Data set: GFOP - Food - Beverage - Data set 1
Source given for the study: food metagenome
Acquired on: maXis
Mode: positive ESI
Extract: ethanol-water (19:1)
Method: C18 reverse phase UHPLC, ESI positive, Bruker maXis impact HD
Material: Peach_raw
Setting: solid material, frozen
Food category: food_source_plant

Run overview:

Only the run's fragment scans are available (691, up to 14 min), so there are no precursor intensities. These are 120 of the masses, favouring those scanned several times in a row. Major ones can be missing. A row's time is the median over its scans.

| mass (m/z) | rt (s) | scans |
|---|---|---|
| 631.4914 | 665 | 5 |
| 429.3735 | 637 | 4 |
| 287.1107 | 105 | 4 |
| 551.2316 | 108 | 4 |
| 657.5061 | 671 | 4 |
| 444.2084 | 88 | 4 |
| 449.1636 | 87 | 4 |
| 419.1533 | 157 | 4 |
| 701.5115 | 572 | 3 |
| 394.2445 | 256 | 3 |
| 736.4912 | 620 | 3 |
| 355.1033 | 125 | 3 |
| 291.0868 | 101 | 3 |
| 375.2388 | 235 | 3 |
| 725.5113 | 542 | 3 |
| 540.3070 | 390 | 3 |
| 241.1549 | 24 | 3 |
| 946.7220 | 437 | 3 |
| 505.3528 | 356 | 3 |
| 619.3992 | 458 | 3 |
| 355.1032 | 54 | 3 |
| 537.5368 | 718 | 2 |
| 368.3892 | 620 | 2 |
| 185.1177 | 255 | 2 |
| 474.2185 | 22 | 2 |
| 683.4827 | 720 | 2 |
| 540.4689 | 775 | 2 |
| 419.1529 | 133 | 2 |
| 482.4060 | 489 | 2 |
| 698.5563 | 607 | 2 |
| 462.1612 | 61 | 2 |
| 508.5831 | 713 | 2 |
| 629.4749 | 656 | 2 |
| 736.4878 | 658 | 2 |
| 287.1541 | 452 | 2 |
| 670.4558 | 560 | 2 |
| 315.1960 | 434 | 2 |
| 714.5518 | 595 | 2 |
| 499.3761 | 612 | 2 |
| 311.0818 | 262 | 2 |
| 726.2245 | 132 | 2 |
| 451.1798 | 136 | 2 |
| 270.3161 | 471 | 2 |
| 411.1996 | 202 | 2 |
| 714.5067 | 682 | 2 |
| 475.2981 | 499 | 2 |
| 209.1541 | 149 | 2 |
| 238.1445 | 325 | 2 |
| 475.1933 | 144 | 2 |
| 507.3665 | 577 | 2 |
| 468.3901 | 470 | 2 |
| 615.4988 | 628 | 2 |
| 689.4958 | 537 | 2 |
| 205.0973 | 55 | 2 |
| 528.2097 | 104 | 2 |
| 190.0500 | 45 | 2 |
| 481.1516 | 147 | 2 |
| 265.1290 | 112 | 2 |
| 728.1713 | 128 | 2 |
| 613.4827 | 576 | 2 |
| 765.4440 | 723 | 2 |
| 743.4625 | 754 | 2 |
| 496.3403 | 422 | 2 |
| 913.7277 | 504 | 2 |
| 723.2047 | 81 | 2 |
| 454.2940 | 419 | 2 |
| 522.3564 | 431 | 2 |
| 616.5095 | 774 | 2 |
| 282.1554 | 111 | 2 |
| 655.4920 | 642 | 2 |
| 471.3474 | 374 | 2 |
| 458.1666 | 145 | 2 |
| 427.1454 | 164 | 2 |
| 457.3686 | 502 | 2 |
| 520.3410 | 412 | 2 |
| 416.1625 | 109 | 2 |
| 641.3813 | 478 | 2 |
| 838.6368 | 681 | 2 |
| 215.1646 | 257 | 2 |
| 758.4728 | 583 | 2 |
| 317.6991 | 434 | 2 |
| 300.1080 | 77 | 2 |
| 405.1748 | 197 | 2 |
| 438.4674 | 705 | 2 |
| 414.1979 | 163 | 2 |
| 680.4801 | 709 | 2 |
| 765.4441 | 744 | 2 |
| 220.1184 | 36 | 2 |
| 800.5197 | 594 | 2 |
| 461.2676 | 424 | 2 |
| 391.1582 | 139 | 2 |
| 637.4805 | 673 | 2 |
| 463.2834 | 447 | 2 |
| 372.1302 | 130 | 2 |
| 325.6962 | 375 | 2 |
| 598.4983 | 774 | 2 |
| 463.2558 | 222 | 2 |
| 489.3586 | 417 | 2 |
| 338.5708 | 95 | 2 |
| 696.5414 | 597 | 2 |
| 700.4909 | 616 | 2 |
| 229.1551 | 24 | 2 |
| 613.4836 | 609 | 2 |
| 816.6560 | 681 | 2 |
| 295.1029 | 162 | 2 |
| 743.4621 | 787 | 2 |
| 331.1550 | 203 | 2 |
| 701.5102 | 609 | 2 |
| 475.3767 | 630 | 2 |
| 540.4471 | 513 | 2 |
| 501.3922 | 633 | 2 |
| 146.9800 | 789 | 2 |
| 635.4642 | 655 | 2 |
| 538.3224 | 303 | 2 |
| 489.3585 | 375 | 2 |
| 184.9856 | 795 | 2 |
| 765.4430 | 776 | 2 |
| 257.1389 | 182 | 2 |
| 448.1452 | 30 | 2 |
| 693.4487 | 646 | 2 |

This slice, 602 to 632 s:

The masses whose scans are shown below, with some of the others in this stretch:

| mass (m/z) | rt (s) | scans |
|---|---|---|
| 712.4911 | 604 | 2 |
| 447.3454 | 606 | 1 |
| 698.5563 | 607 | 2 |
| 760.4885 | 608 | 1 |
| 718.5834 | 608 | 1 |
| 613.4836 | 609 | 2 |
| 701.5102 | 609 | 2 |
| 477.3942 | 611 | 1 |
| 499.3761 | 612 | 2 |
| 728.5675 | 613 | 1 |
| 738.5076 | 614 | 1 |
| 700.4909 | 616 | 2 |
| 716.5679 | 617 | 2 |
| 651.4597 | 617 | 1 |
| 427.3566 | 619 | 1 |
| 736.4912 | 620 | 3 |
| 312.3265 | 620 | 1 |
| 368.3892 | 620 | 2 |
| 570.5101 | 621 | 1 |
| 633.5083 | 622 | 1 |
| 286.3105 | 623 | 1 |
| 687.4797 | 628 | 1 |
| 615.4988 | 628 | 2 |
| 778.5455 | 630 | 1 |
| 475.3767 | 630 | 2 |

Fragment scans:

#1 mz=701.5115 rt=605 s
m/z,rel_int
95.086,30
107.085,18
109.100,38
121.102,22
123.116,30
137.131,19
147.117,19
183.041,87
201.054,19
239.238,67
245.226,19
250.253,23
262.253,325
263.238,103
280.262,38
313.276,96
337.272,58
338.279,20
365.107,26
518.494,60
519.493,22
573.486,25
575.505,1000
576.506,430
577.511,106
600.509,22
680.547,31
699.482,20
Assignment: [M+H]+ of C39H73O8P; a weak lead is 1-palmitoyl-2-linoleoyl-glycero-3-phosphoethanol, CCCCCC=CCC=CCCCCCCCC(=O)OC(COC(=O)CCCCCCCCCCCCCCC)COP(=O)(O)OCC or something close to it. Confidence 0.54. Class: Glycerophospholipids.
Peak assignments: 183.041 = C5H12O5P+ | 239.238 = C16H31O+ | 263.238 = C18H31O+ | 337.272 = C21H37O3+ | 575.505 = C37H67O4+

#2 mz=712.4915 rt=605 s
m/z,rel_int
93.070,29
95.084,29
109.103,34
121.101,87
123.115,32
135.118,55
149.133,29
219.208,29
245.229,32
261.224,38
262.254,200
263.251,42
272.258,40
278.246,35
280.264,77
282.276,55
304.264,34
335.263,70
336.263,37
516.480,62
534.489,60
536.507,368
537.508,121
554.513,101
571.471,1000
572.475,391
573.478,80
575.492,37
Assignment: Fragments are those of a phosphatidylethanolamine. Mass fits PE 34:4, C39H70NO8P, as [M+H]+.
Peak assignments: 121.101 = C9H13+ | 135.118 = C10H15+ | 262.254 = C18H32N+ | 272.258 = C16H34NO2+ | 280.264 = C18H34NO+ | 534.489 = C34H64NO3+ | 554.513 = C34H68NO4+ | 571.471 = C37H63O4+

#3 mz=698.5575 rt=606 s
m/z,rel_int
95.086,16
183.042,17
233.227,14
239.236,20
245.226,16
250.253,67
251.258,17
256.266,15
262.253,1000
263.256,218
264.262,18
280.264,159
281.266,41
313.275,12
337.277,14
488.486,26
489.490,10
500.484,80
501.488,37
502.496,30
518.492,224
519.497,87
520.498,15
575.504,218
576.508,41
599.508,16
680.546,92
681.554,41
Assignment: C40H76NO8+; most likely C40H75NO8 as [M+H]+. No structure assigned. Confidence 0.99. Class: Sphingolipids.
Peak assignments: 250.253 = C17H32N+ | 262.253 = C18H32N+ | 280.264 = C18H34NO+ | 500.484 = C34H62NO+ | 518.492 = C34H64NO2+ | 575.504 = C37H67O4+ | 680.546 = C40H74NO7+ (H2O lost)

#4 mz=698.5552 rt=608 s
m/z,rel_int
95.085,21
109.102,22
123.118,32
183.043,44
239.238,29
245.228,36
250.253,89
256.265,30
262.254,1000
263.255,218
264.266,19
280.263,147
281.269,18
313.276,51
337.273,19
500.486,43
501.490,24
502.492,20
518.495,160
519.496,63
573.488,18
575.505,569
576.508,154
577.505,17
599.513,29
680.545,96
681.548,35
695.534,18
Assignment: Tentatively the lipid HexCer 34:2;O2 (C40H75NO8, [M+H]+). Confidence 0.60.
Peak assignments: 183.043 = C12H7O2+ | 250.253 = C17H32N+ | 262.254 = C18H32N+ | 280.263 = C18H34NO+ | 518.495 = C34H64NO2+ | 575.505 = C37H67O4+ | 680.545 = C40H74NO7+ (H2O lost)

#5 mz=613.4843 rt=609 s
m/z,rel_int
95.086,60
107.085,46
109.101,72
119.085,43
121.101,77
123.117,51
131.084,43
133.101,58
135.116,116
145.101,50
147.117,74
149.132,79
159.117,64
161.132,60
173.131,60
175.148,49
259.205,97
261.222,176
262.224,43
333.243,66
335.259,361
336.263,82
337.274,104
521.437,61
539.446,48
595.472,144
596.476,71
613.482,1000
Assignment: C39H65O5+; most likely C39H64O5 as [M+H]+. No structure assigned. Confidence 0.94. Class: Glycerolipids.
Peak assignments: 95.086 = C7H11+ | 107.085 = C8H11+ | 109.101 = C8H13+ | 119.085 = C9H11+ | 121.101 = C9H13+ | 123.117 = C9H15+ | 133.101 = C10H13+ | 135.116 = C10H15+ | 145.101 = C11H13+ | 147.117 = C11H15+ | 149.132 = C11H17+ | 159.117 = C12H15+ | 161.132 = C12H17+ | 175.148 = C13H19+ | 259.205 = C18H27O+ | 261.222 = C18H29O+ | 333.243 = C21H33O3+ | 335.259 = C21H35O3+ | 337.274 = C21H37O3+ | 521.437 = C36H57O2+ (C3H8O3 lost) | 539.446 = C36H59O3+ (C3H6O2 lost) | 595.472 = C39H63O4+ (H2O lost) | 613.482 = precursor

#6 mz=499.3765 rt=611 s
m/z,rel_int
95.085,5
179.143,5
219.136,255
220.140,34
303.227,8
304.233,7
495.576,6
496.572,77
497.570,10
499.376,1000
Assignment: C30H52NaO4+; most likely C30H52O4 as [M+Na]+. No structure assigned. Confidence 0.72.
Peak assignments: 219.136 = C12H20NaO2+ | 499.376 = precursor

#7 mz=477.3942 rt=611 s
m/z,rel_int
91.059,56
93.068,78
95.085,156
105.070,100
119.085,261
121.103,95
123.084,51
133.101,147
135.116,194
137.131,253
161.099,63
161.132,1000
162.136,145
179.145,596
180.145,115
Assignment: Comes out with scan 6, and the two masses fit one molecule, C30H52O4, as [M+Na]+ there and [M+H]+ here. [M+H]+ of C30H52O4; a weak lead is Panaxatriol, CC1(C)CCCC(C)(C2CCC3(C)C2C(O)CC2C4(C)CCC(O)C(C)(C)C4C(O)CC23C)O1 or something close to it. Confidence 0.56.
Peak assignments: 95.085 = C7H11+ | 105.070 = C8H9+ | 119.085 = C9H11+ | 133.101 = C10H13+ | 135.116 = C10H15+ | 137.131 = C10H17+ | 161.132 = C12H17+
Possible structures for C30H52O4 [M+H]+ (probability): Panaxatriol, CC1(C)CCCC(C)(C2CCC3(C)C2C(O)CC2C4(C)CCC(O)C(C)(C)C4C(O)CC23C)O1: 0.34 | something else: 0.66

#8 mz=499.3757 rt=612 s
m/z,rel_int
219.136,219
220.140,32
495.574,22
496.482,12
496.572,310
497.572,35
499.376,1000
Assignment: Appears at about the same time as scan 7, and the two masses fit one molecule, C30H52O4, as [M+H]+ there and [M+Na]+ here. The ion is then C30H52NaO4+.

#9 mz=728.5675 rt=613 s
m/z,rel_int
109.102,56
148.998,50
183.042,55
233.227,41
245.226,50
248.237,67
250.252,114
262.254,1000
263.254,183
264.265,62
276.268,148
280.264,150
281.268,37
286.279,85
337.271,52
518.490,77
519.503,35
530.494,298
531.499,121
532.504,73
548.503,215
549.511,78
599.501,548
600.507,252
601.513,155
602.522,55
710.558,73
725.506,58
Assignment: Probably HexCer 35:2;O3, C41H77NO9, as [M+H]+. Confidence 0.84.
Peak assignments: 233.227 = C17H29+ | 245.226 = C18H29+ | 248.237 = C17H30N+ | 250.252 = C17H32N+ | 262.254 = C18H32N+ | 276.268 = C19H34N+ | 280.264 = C18H34NO+ | 518.490 = C34H64NO2+ | 530.494 = C35H64NO2+ | 548.503 = C35H66NO3+ | 599.501 = C39H67O4+ | 710.558 = C41H76NO8+ (H2O lost)

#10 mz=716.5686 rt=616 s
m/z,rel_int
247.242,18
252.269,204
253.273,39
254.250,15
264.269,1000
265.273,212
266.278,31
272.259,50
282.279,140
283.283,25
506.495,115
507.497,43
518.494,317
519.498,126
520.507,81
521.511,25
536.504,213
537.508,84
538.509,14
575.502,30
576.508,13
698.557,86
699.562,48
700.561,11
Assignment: C40H78NO9+; most likely C40H77NO9 as [M+H]+. No structure assigned. Confidence 1.00. Class: Sphingolipids.
Peak assignments: 252.269 = C17H34N+ | 264.269 = C18H34N+ | 272.259 = C16H34NO2+ | 282.279 = C18H36NO+ | 506.495 = C33H64NO2+ | 518.494 = C34H64NO2+ | 520.507 = C34H66NO2+ | 536.504 = C34H66NO3+ | 698.557 = C40H76NO8+ (H2O lost)

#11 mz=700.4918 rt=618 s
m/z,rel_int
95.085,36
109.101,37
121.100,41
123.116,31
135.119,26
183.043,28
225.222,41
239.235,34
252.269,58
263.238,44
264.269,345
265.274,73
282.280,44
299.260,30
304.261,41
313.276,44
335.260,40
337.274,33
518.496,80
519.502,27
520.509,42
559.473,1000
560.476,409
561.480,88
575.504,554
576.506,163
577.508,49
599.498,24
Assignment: Fragments are those of a phosphatidylethanolamine. Mass fits PE 33:3, C38H70NO8P, as [M+H]+. Only the total of carbons and double bonds is known.
Peak assignments: 121.100 = C9H13+ | 225.222 = C15H29O+ | 252.269 = C17H34N+ | 263.238 = C18H31O+ | 264.269 = C18H34N+ | 282.280 = C18H36NO+ | 520.509 = C34H66NO2+ | 559.473 = C36H63O4+ | 575.504 = C37H67O4+

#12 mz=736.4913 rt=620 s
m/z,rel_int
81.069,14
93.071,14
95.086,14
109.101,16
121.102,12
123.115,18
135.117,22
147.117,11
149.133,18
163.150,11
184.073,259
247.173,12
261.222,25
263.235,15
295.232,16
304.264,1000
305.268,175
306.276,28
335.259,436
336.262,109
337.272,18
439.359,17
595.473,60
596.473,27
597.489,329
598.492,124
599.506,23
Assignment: Ion formula probably C41H71NO8P+. Confidence 0.65.
Peak assignments: 184.073 = C5H15NO4P+ | 304.264 = C20H34NO+ | 335.259 = C21H35O3+ | 595.473 = C39H63O4+ | 597.489 = C39H65O4+

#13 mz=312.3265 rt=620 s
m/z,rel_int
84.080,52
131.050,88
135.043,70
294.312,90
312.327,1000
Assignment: Ion formula probably C20H42NO+. May be an in-source fragment.

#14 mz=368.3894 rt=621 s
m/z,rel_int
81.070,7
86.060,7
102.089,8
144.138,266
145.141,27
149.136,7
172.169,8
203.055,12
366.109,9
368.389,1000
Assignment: Composition C24H50NO+; not identified further. Confidence 1.00.
Peak assignments: 144.138 = C8H18NO+ | 368.389 = precursor

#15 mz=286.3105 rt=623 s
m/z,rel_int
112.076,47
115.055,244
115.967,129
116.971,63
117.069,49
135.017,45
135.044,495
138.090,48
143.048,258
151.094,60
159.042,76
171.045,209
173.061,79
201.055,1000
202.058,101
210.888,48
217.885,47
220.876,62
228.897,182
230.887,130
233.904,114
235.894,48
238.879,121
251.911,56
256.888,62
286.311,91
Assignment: Ion formula probably C18H40NO+. The call may need more than this one scan. Some main peaks are unassigned, so the spectrum may be mixed.

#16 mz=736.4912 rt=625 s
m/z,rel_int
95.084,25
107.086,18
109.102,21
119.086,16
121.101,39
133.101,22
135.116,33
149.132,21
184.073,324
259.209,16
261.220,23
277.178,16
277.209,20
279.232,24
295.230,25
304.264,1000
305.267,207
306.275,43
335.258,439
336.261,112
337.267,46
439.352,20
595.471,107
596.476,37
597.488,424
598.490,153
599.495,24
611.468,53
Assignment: Ion formula probably C41H71NO8P+. Confidence 0.65.
Peak assignments: 184.073 = C5H15NO4P+ | 304.264 = C20H34NO+ | 335.258 = C21H35O3+ | 595.471 = C39H63O4+ | 597.488 = C39H65O4+ | 611.468 = C39H63O5+

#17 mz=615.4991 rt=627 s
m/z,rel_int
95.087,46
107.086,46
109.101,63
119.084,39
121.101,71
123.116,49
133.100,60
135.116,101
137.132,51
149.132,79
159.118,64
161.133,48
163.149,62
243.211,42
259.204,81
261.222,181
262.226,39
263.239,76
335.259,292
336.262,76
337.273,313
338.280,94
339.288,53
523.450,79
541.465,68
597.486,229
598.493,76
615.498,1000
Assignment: Ion formula probably C39H67O5+.
Peak assignments: 107.086 = C8H11+ | 109.101 = C8H13+ | 121.101 = C9H13+ | 123.116 = C9H15+ | 133.100 = C10H13+ | 137.132 = C10H17+ | 149.132 = C11H17+ | 161.133 = C12H17+ | 163.149 = C12H19+ | 243.211 = C18H27+ | 259.204 = C18H27O+ | 261.222 = C18H29O+ | 335.259 = C21H35O3+ | 337.273 = C21H37O3+ | 339.288 = C21H39O3+ | 523.450 = C36H59O2+ (C3H8O3 lost) | 597.486 = C39H65O4+ (H2O lost) | 598.493 = C39H66O4+• | 615.498 = precursor

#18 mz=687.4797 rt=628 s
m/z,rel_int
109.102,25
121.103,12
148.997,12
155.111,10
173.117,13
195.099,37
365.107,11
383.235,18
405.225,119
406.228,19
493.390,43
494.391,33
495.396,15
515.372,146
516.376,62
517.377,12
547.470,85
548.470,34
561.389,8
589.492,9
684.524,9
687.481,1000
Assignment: Ion formula probably C39H68NaO8+.
Peak assignments: 173.117 = C9H17O3+ | 195.099 = C9H16NaO3+ | 405.225 = C21H34NaO6+ | 493.390 = C30H53O5+ | 687.481 = precursor

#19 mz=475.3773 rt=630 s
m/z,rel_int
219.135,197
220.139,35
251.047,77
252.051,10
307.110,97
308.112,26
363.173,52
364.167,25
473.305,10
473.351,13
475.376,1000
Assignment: C28H52NaO4+; most likely C28H52O4 as [M+Na]+. No structure assigned.

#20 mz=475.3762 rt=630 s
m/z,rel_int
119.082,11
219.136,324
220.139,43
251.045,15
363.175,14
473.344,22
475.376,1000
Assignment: C28H52NaO4+; most likely C28H52O4 as [M+Na]+. No structure assigned. Confidence 0.95.
Peak assignments: 219.136 = C12H20NaO2+ | 475.376 = precursor

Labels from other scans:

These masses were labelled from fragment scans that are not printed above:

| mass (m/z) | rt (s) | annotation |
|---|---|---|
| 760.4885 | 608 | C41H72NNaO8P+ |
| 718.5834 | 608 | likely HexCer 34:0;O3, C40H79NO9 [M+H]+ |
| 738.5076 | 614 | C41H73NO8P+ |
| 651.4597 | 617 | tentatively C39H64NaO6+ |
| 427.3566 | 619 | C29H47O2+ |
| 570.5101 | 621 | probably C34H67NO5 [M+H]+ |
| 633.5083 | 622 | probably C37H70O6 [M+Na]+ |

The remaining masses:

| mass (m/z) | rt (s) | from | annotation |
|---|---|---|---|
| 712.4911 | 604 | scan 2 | PE 34:4, C39H70NO8P [M+H]+ |
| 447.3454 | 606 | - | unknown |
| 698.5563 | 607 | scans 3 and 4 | tentatively HexCer 34:2;O2, C40H75NO8 [M+H]+ |
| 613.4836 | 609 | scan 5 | probably C39H64O5 [M+H]+ |
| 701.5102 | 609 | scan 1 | tentatively 1-palmitoyl-2-linoleoyl-glycero-3-phosphoethanol or an isomer, C39H73O8P [M+H]+ |
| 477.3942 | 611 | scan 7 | tentatively Panaxatriol or an isomer, C30H52O4 [M+H]+ |
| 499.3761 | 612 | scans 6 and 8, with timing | probably [M+Na]+ of the molecule that gives 477.3942 (tentatively Panaxatriol or an isomer) |
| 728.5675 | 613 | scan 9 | likely HexCer 35:2;O3, C41H77NO9 [M+H]+ |
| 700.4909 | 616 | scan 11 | PE 33:3, C38H70NO8P [M+H]+ |
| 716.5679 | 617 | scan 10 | probably C40H77NO9 [M+H]+ |
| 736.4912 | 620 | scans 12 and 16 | tentatively C41H71NO8P+ |
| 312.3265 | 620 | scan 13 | tentatively C20H42NO+ |
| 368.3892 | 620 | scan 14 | C24H50NO+ |
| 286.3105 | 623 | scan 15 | tentatively C18H40NO+ (the spectrum may be mixed) |
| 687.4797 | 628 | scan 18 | tentatively C39H68NaO8+ |
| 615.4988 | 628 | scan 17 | tentatively C39H67O5+ |
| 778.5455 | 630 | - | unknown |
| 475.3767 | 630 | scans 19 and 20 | probably C28H52O4 [M+Na]+ |

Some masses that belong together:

- At 611 s, 2 masses probably come from one molecule, tentatively Panaxatriol or an isomer (C30H52O4): 477.3942 [M+H]+ and 499.3761 [M+Na]+.